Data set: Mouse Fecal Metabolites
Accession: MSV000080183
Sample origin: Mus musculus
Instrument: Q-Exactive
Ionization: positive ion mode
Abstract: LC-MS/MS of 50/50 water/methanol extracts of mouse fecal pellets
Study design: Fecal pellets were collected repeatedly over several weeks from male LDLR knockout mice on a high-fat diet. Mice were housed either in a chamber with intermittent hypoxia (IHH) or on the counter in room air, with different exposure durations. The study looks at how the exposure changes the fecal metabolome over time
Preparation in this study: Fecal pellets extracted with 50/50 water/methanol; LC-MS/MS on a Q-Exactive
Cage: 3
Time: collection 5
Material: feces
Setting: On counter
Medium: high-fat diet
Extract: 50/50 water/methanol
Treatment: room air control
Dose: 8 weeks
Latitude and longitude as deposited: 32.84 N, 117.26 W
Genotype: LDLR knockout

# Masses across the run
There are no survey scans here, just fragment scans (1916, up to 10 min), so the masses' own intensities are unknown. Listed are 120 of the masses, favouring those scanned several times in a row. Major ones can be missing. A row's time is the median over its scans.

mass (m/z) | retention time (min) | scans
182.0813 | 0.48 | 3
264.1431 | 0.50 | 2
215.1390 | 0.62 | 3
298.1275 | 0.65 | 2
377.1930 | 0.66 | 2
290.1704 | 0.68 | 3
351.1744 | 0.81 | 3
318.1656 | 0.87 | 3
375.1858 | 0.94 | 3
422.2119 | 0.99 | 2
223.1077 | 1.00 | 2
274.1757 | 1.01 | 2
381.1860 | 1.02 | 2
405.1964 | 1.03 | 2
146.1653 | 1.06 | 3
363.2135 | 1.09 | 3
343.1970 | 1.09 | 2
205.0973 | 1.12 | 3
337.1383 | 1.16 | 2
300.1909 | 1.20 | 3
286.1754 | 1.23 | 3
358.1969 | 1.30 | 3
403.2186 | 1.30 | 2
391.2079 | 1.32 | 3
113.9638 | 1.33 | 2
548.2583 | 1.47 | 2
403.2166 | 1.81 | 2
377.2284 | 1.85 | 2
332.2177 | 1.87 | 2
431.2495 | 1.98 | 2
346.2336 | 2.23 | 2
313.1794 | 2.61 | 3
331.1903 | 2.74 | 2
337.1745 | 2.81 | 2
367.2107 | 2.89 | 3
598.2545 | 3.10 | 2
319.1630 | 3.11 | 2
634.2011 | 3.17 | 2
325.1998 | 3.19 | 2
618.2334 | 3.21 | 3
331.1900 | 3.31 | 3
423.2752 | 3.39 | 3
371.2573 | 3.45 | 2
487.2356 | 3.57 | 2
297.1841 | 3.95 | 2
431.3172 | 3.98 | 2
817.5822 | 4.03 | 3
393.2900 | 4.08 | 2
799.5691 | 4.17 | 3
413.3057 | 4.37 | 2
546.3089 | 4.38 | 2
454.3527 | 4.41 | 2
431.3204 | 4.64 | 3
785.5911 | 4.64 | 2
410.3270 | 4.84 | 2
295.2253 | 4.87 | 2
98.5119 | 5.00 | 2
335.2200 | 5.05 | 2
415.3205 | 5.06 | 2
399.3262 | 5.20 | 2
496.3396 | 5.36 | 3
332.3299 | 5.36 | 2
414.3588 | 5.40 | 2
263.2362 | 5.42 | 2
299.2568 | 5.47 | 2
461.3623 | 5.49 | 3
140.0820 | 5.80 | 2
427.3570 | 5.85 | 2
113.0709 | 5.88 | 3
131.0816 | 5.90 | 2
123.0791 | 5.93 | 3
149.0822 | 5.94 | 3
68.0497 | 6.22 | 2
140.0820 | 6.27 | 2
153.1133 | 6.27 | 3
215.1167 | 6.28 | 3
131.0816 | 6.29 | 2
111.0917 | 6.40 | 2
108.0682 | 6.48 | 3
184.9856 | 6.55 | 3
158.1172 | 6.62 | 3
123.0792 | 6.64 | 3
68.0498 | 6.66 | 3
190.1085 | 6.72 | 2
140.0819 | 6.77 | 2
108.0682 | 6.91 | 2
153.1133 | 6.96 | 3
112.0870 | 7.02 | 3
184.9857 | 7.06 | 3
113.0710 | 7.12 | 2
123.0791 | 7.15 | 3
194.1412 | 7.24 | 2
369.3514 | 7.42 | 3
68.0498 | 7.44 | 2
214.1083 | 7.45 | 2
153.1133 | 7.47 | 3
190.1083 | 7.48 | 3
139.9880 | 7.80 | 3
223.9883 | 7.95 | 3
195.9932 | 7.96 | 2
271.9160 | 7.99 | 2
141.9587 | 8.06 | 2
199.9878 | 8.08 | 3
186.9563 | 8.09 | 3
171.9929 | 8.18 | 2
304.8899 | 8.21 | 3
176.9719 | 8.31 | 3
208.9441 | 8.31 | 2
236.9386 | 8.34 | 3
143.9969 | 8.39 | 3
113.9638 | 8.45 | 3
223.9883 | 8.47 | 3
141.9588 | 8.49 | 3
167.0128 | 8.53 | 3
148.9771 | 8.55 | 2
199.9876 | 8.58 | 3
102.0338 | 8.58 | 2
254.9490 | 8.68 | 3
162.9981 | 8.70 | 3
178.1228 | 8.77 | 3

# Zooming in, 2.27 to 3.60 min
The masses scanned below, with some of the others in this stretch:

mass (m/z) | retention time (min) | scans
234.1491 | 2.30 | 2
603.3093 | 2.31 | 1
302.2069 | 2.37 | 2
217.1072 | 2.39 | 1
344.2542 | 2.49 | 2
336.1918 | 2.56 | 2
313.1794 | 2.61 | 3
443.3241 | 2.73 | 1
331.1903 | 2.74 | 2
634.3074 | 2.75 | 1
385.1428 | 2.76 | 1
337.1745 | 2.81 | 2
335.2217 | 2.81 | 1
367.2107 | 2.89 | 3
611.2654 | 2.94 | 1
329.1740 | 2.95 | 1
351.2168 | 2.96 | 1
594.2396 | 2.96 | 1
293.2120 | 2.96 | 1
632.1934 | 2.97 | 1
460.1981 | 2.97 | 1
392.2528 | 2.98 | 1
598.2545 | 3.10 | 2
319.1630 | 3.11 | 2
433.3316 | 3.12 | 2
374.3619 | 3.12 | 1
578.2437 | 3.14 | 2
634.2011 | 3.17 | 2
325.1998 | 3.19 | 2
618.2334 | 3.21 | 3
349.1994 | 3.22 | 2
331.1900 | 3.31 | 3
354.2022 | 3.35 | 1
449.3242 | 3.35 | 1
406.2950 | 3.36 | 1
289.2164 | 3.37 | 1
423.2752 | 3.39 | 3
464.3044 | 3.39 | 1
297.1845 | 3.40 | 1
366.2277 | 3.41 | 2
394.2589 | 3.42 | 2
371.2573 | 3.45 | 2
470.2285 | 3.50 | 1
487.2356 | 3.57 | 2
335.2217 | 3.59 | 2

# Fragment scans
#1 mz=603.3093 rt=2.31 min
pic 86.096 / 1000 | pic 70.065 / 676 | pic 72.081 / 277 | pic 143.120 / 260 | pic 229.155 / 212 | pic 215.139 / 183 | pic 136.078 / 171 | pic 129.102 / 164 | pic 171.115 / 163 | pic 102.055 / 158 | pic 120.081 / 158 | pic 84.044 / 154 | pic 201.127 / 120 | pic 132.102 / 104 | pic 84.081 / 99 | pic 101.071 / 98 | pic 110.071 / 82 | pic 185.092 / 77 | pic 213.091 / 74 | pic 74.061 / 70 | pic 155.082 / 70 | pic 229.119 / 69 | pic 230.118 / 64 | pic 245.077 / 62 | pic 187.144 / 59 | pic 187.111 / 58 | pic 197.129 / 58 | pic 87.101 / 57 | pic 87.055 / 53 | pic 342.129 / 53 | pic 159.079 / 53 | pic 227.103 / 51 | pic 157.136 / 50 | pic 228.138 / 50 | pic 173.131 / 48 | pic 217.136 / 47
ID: Low-mass fragments fit 120.081 C8H10N+, 102.055 C4H8NO2+, 101.071 C4H9N2O+, 87.055 C3H7N2O+, 86.096 C5H12N+, 84.081 C5H10N+, 84.044 C4H6NO+, 74.061 C3H8NO+, 72.081 C4H10N+, 70.065 C4H8N+. Possible markers: 120.081 (phenylalanine immonium), 86.096 (leucine or isoleucine immonium), 84.044 (glutamate or glutamine fragment).

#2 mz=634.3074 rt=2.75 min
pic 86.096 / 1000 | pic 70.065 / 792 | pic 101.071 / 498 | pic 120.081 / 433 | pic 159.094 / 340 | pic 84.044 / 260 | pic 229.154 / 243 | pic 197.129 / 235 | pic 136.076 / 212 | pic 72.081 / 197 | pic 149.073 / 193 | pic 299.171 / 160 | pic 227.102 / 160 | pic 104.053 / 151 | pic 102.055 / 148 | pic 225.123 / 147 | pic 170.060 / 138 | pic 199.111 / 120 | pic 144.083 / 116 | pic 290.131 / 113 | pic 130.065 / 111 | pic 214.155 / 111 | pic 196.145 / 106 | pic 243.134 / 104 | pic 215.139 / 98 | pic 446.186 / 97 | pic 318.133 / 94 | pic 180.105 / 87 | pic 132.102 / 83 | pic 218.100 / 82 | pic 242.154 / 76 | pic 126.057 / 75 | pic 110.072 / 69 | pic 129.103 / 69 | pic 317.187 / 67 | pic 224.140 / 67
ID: Low-mass fragments fit 130.065 C9H8N+, 120.081 C8H10N+, 102.055 C4H8NO2+, 101.071 C4H9N2O+, 86.096 C5H12N+, 84.044 C4H6NO+, 72.081 C4H10N+, 70.065 C4H8N+. Possible markers: 120.081 (phenylalanine immonium), 86.096 (leucine or isoleucine immonium), 84.044 (glutamate or glutamine fragment).

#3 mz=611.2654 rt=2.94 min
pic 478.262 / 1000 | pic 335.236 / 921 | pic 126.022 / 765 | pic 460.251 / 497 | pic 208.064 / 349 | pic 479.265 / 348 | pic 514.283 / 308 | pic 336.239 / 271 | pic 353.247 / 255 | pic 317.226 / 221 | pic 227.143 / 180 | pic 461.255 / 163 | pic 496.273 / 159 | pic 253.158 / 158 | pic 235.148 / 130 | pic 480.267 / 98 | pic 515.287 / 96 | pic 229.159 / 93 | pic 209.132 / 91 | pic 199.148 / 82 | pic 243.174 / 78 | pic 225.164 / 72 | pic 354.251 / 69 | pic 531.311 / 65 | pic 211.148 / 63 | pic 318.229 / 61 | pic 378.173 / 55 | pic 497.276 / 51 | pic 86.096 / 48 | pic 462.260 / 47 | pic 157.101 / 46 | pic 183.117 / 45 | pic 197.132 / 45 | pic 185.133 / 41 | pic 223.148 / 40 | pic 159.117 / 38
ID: Likely formula C26H43NO10S2 ([M+NH4]+, ion C26H47N2O10S2+).
Annotated peaks:
- 531.311: C26H47N2O7S+ (SO3 lost)
- 514.283: C26H44NO7S+ (H3NO3S lost)
- 496.273: C23H46NO6S2+ (C3HNO4 lost)
- 243.174: C17H23O+
- 229.159: C16H21O+
- 227.143: C16H19O+
- 225.164: C17H21+
- 211.148: C16H19+
- 208.064: C7H14NO4S+
- 199.148: C15H19+
- 197.132: C15H17+
- 185.133: C14H17+
- 183.117: C14H15+
- 157.101: C12H13+
- 126.022: C2H8NO3S+
- 86.096: C5H12N+

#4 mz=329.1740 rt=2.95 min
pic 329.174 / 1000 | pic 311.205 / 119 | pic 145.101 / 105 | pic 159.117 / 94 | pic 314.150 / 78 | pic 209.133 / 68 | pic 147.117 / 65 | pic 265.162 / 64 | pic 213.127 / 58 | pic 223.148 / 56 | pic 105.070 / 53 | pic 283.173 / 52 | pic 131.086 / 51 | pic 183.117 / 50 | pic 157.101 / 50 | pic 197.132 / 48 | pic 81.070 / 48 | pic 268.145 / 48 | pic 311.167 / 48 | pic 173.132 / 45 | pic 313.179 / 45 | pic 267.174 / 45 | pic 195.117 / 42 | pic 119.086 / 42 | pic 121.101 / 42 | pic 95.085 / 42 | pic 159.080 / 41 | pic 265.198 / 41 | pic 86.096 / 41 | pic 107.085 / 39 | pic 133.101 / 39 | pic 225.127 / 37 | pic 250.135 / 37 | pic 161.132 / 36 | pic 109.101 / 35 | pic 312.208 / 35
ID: Neutral losses: C5H8O4 to 197.132, C6H10O4 to 183.117. Low-mass fragments fit 173.132 C13H17+, 161.132 C12H17+, 159.117 C12H15+, 157.101 C12H13+, 147.117 C11H15+, 145.101 C11H13+, 133.101 C10H13+, 131.086 C10H11+, 121.101 C9H13+, 119.086 C9H11+, 109.101 C8H13+, 107.085 C8H11+, 105.070 C8H9+, 95.085 C7H11+, 86.096 C5H12N+, 81.070 C6H9+. Possible markers: 86.096 (leucine or isoleucine immonium).

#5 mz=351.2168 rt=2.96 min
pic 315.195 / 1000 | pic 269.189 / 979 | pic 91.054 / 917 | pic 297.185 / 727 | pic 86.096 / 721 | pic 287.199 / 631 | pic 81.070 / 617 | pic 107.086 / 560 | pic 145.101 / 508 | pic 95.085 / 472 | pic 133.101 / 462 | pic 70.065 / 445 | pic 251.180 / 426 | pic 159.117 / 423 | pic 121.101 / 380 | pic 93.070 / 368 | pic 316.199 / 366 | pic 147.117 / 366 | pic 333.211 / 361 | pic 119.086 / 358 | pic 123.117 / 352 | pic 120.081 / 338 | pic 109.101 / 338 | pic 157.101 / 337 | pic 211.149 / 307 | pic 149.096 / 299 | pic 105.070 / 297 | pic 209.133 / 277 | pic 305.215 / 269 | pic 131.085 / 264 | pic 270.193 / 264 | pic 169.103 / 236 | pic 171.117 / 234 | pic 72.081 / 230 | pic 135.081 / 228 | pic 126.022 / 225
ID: Neutral losses: 2 H2O to 315.195, 3 H2O to 297.185, CH2O2 + H2O to 287.199. Low-mass fragments fit 171.117 C13H15+, 159.117 C12H15+, 157.101 C12H13+, 147.117 C11H15+, 145.101 C11H13+, 133.101 C10H13+, 131.085 C10H11+, 123.117 C9H15+, 121.101 C9H13+, 120.081 C8H10N+, 119.086 C9H11+, 109.101 C8H13+, 107.086 C8H11+, 105.070 C8H9+, 95.085 C7H11+, 93.070 C7H9+, 91.054 C7H7+, 86.096 C5H12N+, 81.070 C6H9+, 72.081 C4H10N+, 70.065 C4H8N+. Possible markers: 120.081 (phenylalanine immonium), 91.054 (benzyl or tropylium), 86.096 (leucine or isoleucine immonium).

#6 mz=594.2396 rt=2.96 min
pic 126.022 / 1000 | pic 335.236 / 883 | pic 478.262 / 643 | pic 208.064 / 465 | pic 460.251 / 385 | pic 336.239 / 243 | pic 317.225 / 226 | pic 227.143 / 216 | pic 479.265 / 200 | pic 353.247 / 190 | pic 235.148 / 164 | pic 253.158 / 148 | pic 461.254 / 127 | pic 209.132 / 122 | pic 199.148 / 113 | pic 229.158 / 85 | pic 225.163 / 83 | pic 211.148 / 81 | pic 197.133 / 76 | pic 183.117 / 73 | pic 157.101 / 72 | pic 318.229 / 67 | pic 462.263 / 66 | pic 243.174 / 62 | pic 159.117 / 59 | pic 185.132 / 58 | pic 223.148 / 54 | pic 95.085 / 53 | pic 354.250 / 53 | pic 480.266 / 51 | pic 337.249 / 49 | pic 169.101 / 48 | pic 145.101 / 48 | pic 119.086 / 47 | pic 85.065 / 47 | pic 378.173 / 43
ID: Comes out with scan 3, and the two masses fit one molecule, C26H43NO10S2, as [M+NH4]+ there and [M+H]+ here. The ion is then C26H44NO10S2+.
Annotated peaks:
- 378.173: C20H28NO4S+
- 353.247: C24H33O2+
- 335.236: C24H31O+
- 317.225: C24H29+
- 253.158: C18H21O+
- 243.174: C17H23O+
- 235.148: C18H19+
- 229.158: C16H21O+
- 227.143: C16H19O+
- 225.163: C17H21+
- 223.148: C17H19+
- 211.148: C16H19+
- 209.132: C16H17+
- 208.064: C7H14NO4S+
- 199.148: C15H19+
- 197.133: C15H17+
- 185.132: C14H17+
- 183.117: C14H15+
- 169.101: C13H13+
- 159.117: C12H15+
- 157.101: C12H13+
- 145.101: C11H13+
- 126.022: C2H8NO3S+
- 119.086: C9H11+
- 95.085: C7H11+
- 85.065: C5H9O+

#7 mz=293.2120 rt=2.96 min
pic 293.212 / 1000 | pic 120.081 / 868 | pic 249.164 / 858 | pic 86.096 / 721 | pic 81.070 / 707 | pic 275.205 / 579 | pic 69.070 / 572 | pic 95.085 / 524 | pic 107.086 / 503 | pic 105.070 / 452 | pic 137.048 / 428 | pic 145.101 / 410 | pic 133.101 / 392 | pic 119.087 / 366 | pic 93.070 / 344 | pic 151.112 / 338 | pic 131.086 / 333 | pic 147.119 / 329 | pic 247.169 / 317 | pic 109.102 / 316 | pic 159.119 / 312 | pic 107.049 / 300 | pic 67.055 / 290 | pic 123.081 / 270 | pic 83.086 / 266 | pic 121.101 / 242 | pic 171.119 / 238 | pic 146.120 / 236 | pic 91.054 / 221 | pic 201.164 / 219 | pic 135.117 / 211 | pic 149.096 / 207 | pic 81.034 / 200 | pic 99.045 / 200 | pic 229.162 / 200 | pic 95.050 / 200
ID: Low-mass fragments fit 145.101 C11H13+, 135.117 C10H15+, 133.101 C10H13+, 131.086 C10H11+, 121.101 C9H13+, 109.102 C8H13+, 107.086 C8H11+, 105.070 C8H9+, 99.045 C5H7O2+, 95.085 C7H11+, 95.050 C6H7O+, 93.070 C7H9+, 91.054 C7H7+, 86.096 C5H12N+, 83.086 C6H11+, 81.070 C6H9+, 81.034 C5H5O+, 69.070 C5H9+, 67.055 C5H7+. Possible markers: 91.054 (benzyl or tropylium), 86.096 (leucine or isoleucine immonium).

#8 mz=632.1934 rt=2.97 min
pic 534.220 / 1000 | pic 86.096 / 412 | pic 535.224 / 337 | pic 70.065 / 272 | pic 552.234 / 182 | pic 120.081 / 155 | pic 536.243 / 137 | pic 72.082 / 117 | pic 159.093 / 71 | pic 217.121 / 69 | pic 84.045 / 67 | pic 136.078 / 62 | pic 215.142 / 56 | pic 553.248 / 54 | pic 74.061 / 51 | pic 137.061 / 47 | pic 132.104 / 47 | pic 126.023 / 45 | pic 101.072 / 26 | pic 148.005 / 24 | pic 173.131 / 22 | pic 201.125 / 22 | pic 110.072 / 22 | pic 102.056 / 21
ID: Comes out with scan 3, and together they fit one molecule, C26H43NO10S2, as [M+NH4]+ there and [M+K]+ here. Going by this scan only: Neutral losses: H3PO4 to 534.220. Low-mass fragments fit 120.081 C8H10N+, 86.096 C5H12N+, 84.045 C4H6NO+, 74.061 C3H8NO+, 72.082 C4H10N+, 70.065 C4H8N+. Possible markers: 120.081 (phenylalanine immonium), 86.096 (leucine or isoleucine immonium), 70.065 (proline immonium).

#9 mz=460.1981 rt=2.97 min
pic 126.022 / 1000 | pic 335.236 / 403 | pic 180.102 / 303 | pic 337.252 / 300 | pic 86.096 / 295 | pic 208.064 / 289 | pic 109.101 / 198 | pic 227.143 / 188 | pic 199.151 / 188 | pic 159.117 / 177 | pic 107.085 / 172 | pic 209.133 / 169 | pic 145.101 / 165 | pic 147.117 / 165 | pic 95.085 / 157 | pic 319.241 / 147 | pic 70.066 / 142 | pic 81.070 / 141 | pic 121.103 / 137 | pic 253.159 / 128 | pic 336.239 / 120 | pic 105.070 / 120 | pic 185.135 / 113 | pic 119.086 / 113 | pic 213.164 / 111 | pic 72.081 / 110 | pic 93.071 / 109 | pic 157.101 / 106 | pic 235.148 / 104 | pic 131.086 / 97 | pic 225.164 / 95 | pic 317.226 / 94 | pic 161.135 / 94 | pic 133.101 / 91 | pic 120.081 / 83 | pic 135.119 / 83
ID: Low-mass fragments fit 159.117 C12H15+, 157.101 C12H13+, 147.117 C11H15+, 145.101 C11H13+, 133.101 C10H13+, 131.086 C10H11+, 120.081 C8H10N+, 119.086 C9H11+, 109.101 C8H13+, 107.085 C8H11+, 105.070 C8H9+, 95.085 C7H11+, 93.071 C7H9+, 86.096 C5H12N+, 81.070 C6H9+, 72.081 C4H10N+, 70.066 C4H8N+. Possible markers: 86.096 (leucine or isoleucine immonium).

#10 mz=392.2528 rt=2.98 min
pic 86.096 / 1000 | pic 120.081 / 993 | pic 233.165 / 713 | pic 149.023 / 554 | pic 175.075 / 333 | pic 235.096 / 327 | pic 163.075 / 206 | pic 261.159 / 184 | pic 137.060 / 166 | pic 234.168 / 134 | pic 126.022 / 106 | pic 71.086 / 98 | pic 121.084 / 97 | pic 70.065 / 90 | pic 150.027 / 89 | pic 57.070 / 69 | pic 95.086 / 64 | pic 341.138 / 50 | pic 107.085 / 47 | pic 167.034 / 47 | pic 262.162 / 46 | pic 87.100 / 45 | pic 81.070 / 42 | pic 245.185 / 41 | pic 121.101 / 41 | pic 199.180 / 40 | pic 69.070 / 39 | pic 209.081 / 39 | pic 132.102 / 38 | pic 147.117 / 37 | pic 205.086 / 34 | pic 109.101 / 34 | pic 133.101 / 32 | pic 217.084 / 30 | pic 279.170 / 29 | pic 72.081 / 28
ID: Likely formula C21H33N3O4 ([M+H]+, ion C21H34N3O4+).
Annotated peaks:
- 261.159: C15H21N2O2+ (C6H13NO2 lost)
- 245.185: C12H25N2O3+ (C9H9NO lost)
- 235.096: C13H15O4+ (C8H19N3 lost)
- 233.165: C14H21N2O+ (C7H13NO3 lost)
- 199.180: C11H23N2O+ (C10H11NO3 lost)
- 175.075: C11H11O2+
- 167.034: C8H7O4+
- 163.075: C10H11O2+
- 149.023: C8H5O3+
- 137.060: C8H9O2+
- 121.101: C9H13+
- 120.081: C8H10N+
- 107.085: C8H11+
- 95.086: C7H11+
- 86.096: C5H12N+
- 81.070: C6H9+
- 71.086: C5H11+
- 70.065: C4H8N+
- 57.070: C4H9+
Ranked candidates for C21H33N3O4 [M+H]+:
- Ile-Phe-Ile, CCC(C)C(N)C(=O)NC(Cc1ccccc1)C(=O)NC(C(=O)O)C(C)CC (0.09)
- Leu-Phe-Ile, CCC(C)C(NC(=O)C(Cc1ccccc1)NC(=O)C(N)CC(C)C)C(=O)O (0.07)
- Leu-Phe-Leu, CC(C)CC(N)C(=O)NC(Cc1ccccc1)C(=O)NC(CC(C)C)C(=O)O (0.05)
- Ile-Phe-Leu, CCC(C)C(N)C(=O)NC(Cc1ccccc1)C(=O)NC(CC(C)C)C(=O)O (0.03)
- not listed (0.76)

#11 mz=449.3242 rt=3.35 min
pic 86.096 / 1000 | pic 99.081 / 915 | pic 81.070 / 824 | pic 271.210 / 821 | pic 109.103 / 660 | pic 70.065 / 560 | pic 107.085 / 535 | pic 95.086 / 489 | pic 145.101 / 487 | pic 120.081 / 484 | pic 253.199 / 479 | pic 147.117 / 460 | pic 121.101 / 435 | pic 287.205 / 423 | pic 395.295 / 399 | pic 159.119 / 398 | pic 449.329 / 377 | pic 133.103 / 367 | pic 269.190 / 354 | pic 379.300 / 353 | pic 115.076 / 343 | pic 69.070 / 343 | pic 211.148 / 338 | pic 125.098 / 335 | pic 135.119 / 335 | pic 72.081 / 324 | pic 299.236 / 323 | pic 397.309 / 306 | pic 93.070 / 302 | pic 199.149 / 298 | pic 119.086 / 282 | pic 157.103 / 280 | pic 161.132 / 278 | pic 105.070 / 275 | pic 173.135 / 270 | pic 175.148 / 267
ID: Neutral losses: 3 H2O to 395.295. Low-mass fragments fit 161.132 C12H17+, 147.117 C11H15+, 145.101 C11H13+, 121.101 C9H13+, 120.081 C8H10N+, 119.086 C9H11+, 107.085 C8H11+, 105.070 C8H9+, 99.081 C6H11O+, 95.086 C7H11+, 93.070 C7H9+, 86.096 C5H12N+, 81.070 C6H9+, 72.081 C4H10N+, 70.065 C4H8N+, 69.070 C5H9+. Possible markers: 120.081 (phenylalanine immonium), 86.096 (leucine or isoleucine immonium), 70.065 (proline immonium).

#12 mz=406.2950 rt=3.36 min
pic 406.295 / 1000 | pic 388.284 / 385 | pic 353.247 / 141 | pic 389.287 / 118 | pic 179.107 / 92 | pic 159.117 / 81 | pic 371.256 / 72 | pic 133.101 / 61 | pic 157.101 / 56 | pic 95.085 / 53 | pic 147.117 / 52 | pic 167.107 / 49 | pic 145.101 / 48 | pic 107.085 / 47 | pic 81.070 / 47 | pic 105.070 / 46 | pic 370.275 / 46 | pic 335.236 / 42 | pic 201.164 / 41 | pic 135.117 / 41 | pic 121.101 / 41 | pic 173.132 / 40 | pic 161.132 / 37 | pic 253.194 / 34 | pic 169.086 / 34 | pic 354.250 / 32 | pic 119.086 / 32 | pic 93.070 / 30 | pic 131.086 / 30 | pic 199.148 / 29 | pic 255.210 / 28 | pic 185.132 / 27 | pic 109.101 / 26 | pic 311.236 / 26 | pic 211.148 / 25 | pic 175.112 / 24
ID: Likely formula C24H39NO4 ([M+H]+, ion C24H40NO4+).
Annotated peaks:
- 406.295: precursor
- 388.284: C24H38NO3+ (H2O lost)
- 371.256: C24H35O3+ (H2O + NH3 lost)
- 370.275: C24H36NO2+ (2 H2O lost)
- 353.247: C24H33O2+ (2 H2O + NH3 lost)
- 335.236: C24H31O+
- 311.236: C22H31O+
- 255.210: C19H27+ (C5H13NO4 lost)
- 211.148: C16H19+
- 201.164: C15H21+
- 199.148: C15H19+
- 185.132: C14H17+
- 179.107: C11H15O2+
- 175.112: C12H15O+
- 173.132: C13H17+
- 169.086: C9H13O3+
- 167.107: C10H15O2+
- 161.132: C12H17+
- 159.117: C12H15+
- 157.101: C12H13+
- 147.117: C11H15+
- 145.101: C11H13+
- 135.117: C10H15+
- 133.101: C10H13+
- 131.086: C10H11+
- 121.101: C9H13+
- 119.086: C9H11+
- 109.101: C8H13+
- 107.085: C8H11+
- 105.070: C8H9+
- 95.085: C7H11+
- 93.070: C7H9+
- 81.070: C6H9+
Ranked candidates for C24H39NO4 [M+H]+:
- CC(CCC(=O)O)C1CCC2C3C(=NO)CC4CC(O)CCC4(C)C3CCC12C (0.13)
- CC(CCC(=O)O)C1CCC2C3NC(=O)CC4CC(O)CCC4(C)C3CCC12C (0.10)
- CC(CCC(=O)O)C1CCC2C3CCC4CC(O)CCC4(C)C3CC(=O)NC12C (0.06)
- CC(CCC(=O)O)C1CCC2C3C(N)C(=O)C4CC(O)CCC4(C)C3CCC12C (in silico) (0.06)
- CC(CCC(=O)O)C1CCC2C1(C)CCC1C3(C)CCC(O)CC3CC(=O)C12N (0.04)
- not listed (0.61)

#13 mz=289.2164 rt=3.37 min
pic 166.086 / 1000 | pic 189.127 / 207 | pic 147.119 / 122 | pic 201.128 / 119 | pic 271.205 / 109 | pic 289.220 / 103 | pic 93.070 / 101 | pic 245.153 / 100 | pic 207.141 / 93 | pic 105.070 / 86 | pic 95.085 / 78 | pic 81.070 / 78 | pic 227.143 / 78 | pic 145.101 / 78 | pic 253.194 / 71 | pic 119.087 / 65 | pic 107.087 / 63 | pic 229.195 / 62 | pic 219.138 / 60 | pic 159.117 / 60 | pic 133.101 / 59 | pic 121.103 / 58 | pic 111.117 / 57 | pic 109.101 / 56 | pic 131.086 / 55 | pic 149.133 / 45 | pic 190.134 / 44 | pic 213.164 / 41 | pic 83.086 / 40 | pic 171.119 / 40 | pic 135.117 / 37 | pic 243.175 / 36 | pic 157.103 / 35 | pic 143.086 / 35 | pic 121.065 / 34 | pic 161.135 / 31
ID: Ion formula probably C19H29O2+. A better scan would help confirm this. Some main peaks are unassigned, so the spectrum may be mixed.

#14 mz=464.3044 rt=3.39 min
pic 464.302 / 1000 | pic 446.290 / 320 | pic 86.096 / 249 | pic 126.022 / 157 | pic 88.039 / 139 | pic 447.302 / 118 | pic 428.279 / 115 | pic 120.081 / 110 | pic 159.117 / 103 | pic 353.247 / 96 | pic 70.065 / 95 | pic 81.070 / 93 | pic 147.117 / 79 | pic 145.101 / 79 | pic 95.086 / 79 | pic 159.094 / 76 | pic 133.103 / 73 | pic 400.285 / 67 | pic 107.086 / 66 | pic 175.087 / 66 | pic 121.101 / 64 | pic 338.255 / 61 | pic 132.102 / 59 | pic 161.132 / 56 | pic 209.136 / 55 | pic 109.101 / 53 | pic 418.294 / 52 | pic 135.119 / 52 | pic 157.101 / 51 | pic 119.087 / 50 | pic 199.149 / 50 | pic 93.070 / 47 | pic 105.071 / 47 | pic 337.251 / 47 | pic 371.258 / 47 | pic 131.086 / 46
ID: Likely formula C26H41NO6 ([M+H]+, ion C26H42NO6+). Likely class: Steroids and steroid derivatives.
Annotated peaks:
- 464.302: precursor
- 446.290: C26H40NO5+ (H2O lost)
- 428.279: C26H38NO4+ (2 H2O lost)
- 418.294: C25H40NO4+ (CH2O2 lost)
- 400.285: C25H38NO3+ (CH2O2 + H2O lost)
- 371.258: C24H35O3+ (C2H7NO3 lost)
- 353.247: C24H33O2+
- 338.255: C16H36NO6+ (C10H6 lost)
- 337.251: C24H33O+
- 199.149: C15H19+
- 161.132: C12H17+
- 159.117: C12H15+
- 157.101: C12H13+
- 147.117: C11H15+
- 145.101: C11H13+
- 132.102: C6H14NO2+
- 131.086: C10H11+
- 121.101: C9H13+
- 120.081: C8H10N+
- 109.101: C8H13+
- 107.086: C8H11+
- 105.071: C8H9+
- 95.086: C7H11+
- 93.070: C7H9+
- 88.039: C3H6NO2+
- 86.096: C5H12N+
- 81.070: C6H9+
- 70.065: C4H8N+

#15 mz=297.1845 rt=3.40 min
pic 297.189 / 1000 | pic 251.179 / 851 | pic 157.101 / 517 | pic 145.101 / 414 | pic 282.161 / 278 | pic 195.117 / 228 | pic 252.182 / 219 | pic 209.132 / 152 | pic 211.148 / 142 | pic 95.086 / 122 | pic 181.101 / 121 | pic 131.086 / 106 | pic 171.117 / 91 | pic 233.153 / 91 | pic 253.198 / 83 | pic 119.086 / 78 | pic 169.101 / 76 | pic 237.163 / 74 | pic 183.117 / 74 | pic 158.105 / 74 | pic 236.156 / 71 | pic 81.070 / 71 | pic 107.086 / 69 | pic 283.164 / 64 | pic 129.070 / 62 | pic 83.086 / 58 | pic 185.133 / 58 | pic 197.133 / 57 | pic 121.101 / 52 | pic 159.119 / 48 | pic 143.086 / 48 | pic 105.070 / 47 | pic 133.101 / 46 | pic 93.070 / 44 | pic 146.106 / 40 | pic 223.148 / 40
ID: Formula candidates: C20H25O2+ 0.88. Under C20H25O2+: assigned product ions: 251.179 C19H23+, 237.163 C18H21+, 233.153 C15H21O2+, 223.148 C17H19+, 211.148 C16H19+, 209.132 C16H17+, 197.133 C15H17+, 195.117 C15H15+, 185.133 C14H17+, 183.117 C14H15+, 181.101 C14H13+, 171.117 C13H15+, 169.101 C13H13+, 157.101 C12H13+, 145.101 C11H13+, 143.086 C11H11+, 133.101 C10H13+, 131.086 C10H11+, 129.070 C10H9+, 121.101 C9H13+, 119.086 C9H11+, 107.086 C8H11+, 105.070 C8H9+, 95.086 C7H11+, 93.070 C7H9+, 83.086 C6H11+, 81.070 C6H9+. Neutral losses: CH2O2 to 251.179.

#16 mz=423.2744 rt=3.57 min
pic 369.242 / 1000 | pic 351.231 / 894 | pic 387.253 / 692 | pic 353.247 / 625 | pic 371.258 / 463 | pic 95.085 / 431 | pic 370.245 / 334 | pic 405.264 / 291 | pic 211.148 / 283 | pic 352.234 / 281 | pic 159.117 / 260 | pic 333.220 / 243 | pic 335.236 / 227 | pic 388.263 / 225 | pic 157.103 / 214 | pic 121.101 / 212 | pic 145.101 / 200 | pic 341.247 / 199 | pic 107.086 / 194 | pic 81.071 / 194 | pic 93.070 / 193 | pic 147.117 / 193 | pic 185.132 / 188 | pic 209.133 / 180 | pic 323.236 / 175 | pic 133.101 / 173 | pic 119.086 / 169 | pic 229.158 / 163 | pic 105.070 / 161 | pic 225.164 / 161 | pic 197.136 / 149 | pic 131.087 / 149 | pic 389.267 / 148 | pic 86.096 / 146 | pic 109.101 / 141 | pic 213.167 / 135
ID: Formula candidates: C25H35N4O2+ 0.16. Neutral losses: H2O to 405.264, 2 H2O to 387.253, 3 H2O to 369.242. Low-mass fragments fit 159.117 C12H15+, 147.117 C11H15+, 145.101 C11H13+, 133.101 C10H13+, 121.101 C9H13+, 119.086 C9H11+, 109.101 C8H13+, 107.086 C8H11+, 105.070 C8H9+, 95.085 C7H11+, 93.070 C7H9+, 86.096 C5H12N+, 81.071 C6H9+.

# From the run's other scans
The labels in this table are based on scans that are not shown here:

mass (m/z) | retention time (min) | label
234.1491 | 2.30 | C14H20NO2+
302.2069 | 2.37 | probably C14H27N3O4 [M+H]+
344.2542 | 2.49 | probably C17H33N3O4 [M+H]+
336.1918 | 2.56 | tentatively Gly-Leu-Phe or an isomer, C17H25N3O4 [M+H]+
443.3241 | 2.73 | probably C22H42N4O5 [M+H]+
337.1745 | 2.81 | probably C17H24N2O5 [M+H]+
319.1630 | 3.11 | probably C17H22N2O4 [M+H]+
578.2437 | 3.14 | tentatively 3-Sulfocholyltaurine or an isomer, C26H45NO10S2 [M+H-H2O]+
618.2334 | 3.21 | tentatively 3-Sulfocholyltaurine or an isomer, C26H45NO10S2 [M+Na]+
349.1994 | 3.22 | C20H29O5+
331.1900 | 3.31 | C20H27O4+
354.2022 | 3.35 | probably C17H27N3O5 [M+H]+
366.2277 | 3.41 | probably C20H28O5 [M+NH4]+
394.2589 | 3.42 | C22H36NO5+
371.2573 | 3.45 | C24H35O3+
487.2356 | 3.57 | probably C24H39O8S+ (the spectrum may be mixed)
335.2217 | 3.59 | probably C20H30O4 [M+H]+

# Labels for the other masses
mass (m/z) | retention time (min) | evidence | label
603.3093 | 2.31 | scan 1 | unknown
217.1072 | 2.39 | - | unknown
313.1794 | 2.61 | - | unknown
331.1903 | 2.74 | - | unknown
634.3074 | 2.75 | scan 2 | unknown
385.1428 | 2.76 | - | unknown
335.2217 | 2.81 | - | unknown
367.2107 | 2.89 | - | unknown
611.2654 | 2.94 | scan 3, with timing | probably [M+NH4]+ of the molecule that gives 594.2396 (C26H43NO10S2)
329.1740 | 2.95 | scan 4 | unknown
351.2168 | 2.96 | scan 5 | unknown
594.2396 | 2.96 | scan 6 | probably C26H43NO10S2 [M+H]+
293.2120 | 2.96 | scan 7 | unknown
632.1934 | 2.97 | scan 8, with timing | probably [M+K]+ of the molecule that gives 594.2396 (C26H43NO10S2)
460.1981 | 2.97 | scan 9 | unknown
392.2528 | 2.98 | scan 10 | probably C21H33N3O4 [M+H]+
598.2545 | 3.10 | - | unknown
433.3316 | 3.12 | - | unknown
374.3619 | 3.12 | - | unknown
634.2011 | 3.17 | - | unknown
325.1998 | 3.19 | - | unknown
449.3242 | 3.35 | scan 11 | unknown
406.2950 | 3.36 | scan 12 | probably C24H39NO4 [M+H]+
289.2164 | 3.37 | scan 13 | tentatively C19H29O2+ (the spectrum may be mixed)
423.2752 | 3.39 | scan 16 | unknown
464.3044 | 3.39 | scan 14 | probably C26H41NO6 [M+H]+
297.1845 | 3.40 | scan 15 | unknown
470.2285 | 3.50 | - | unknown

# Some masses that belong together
- At 2.96 min, 3 masses probably come from one molecule, C26H43NO10S2: 594.2396 [M+H]+, 611.2654 [M+NH4]+ and 632.1934 [M+K]+.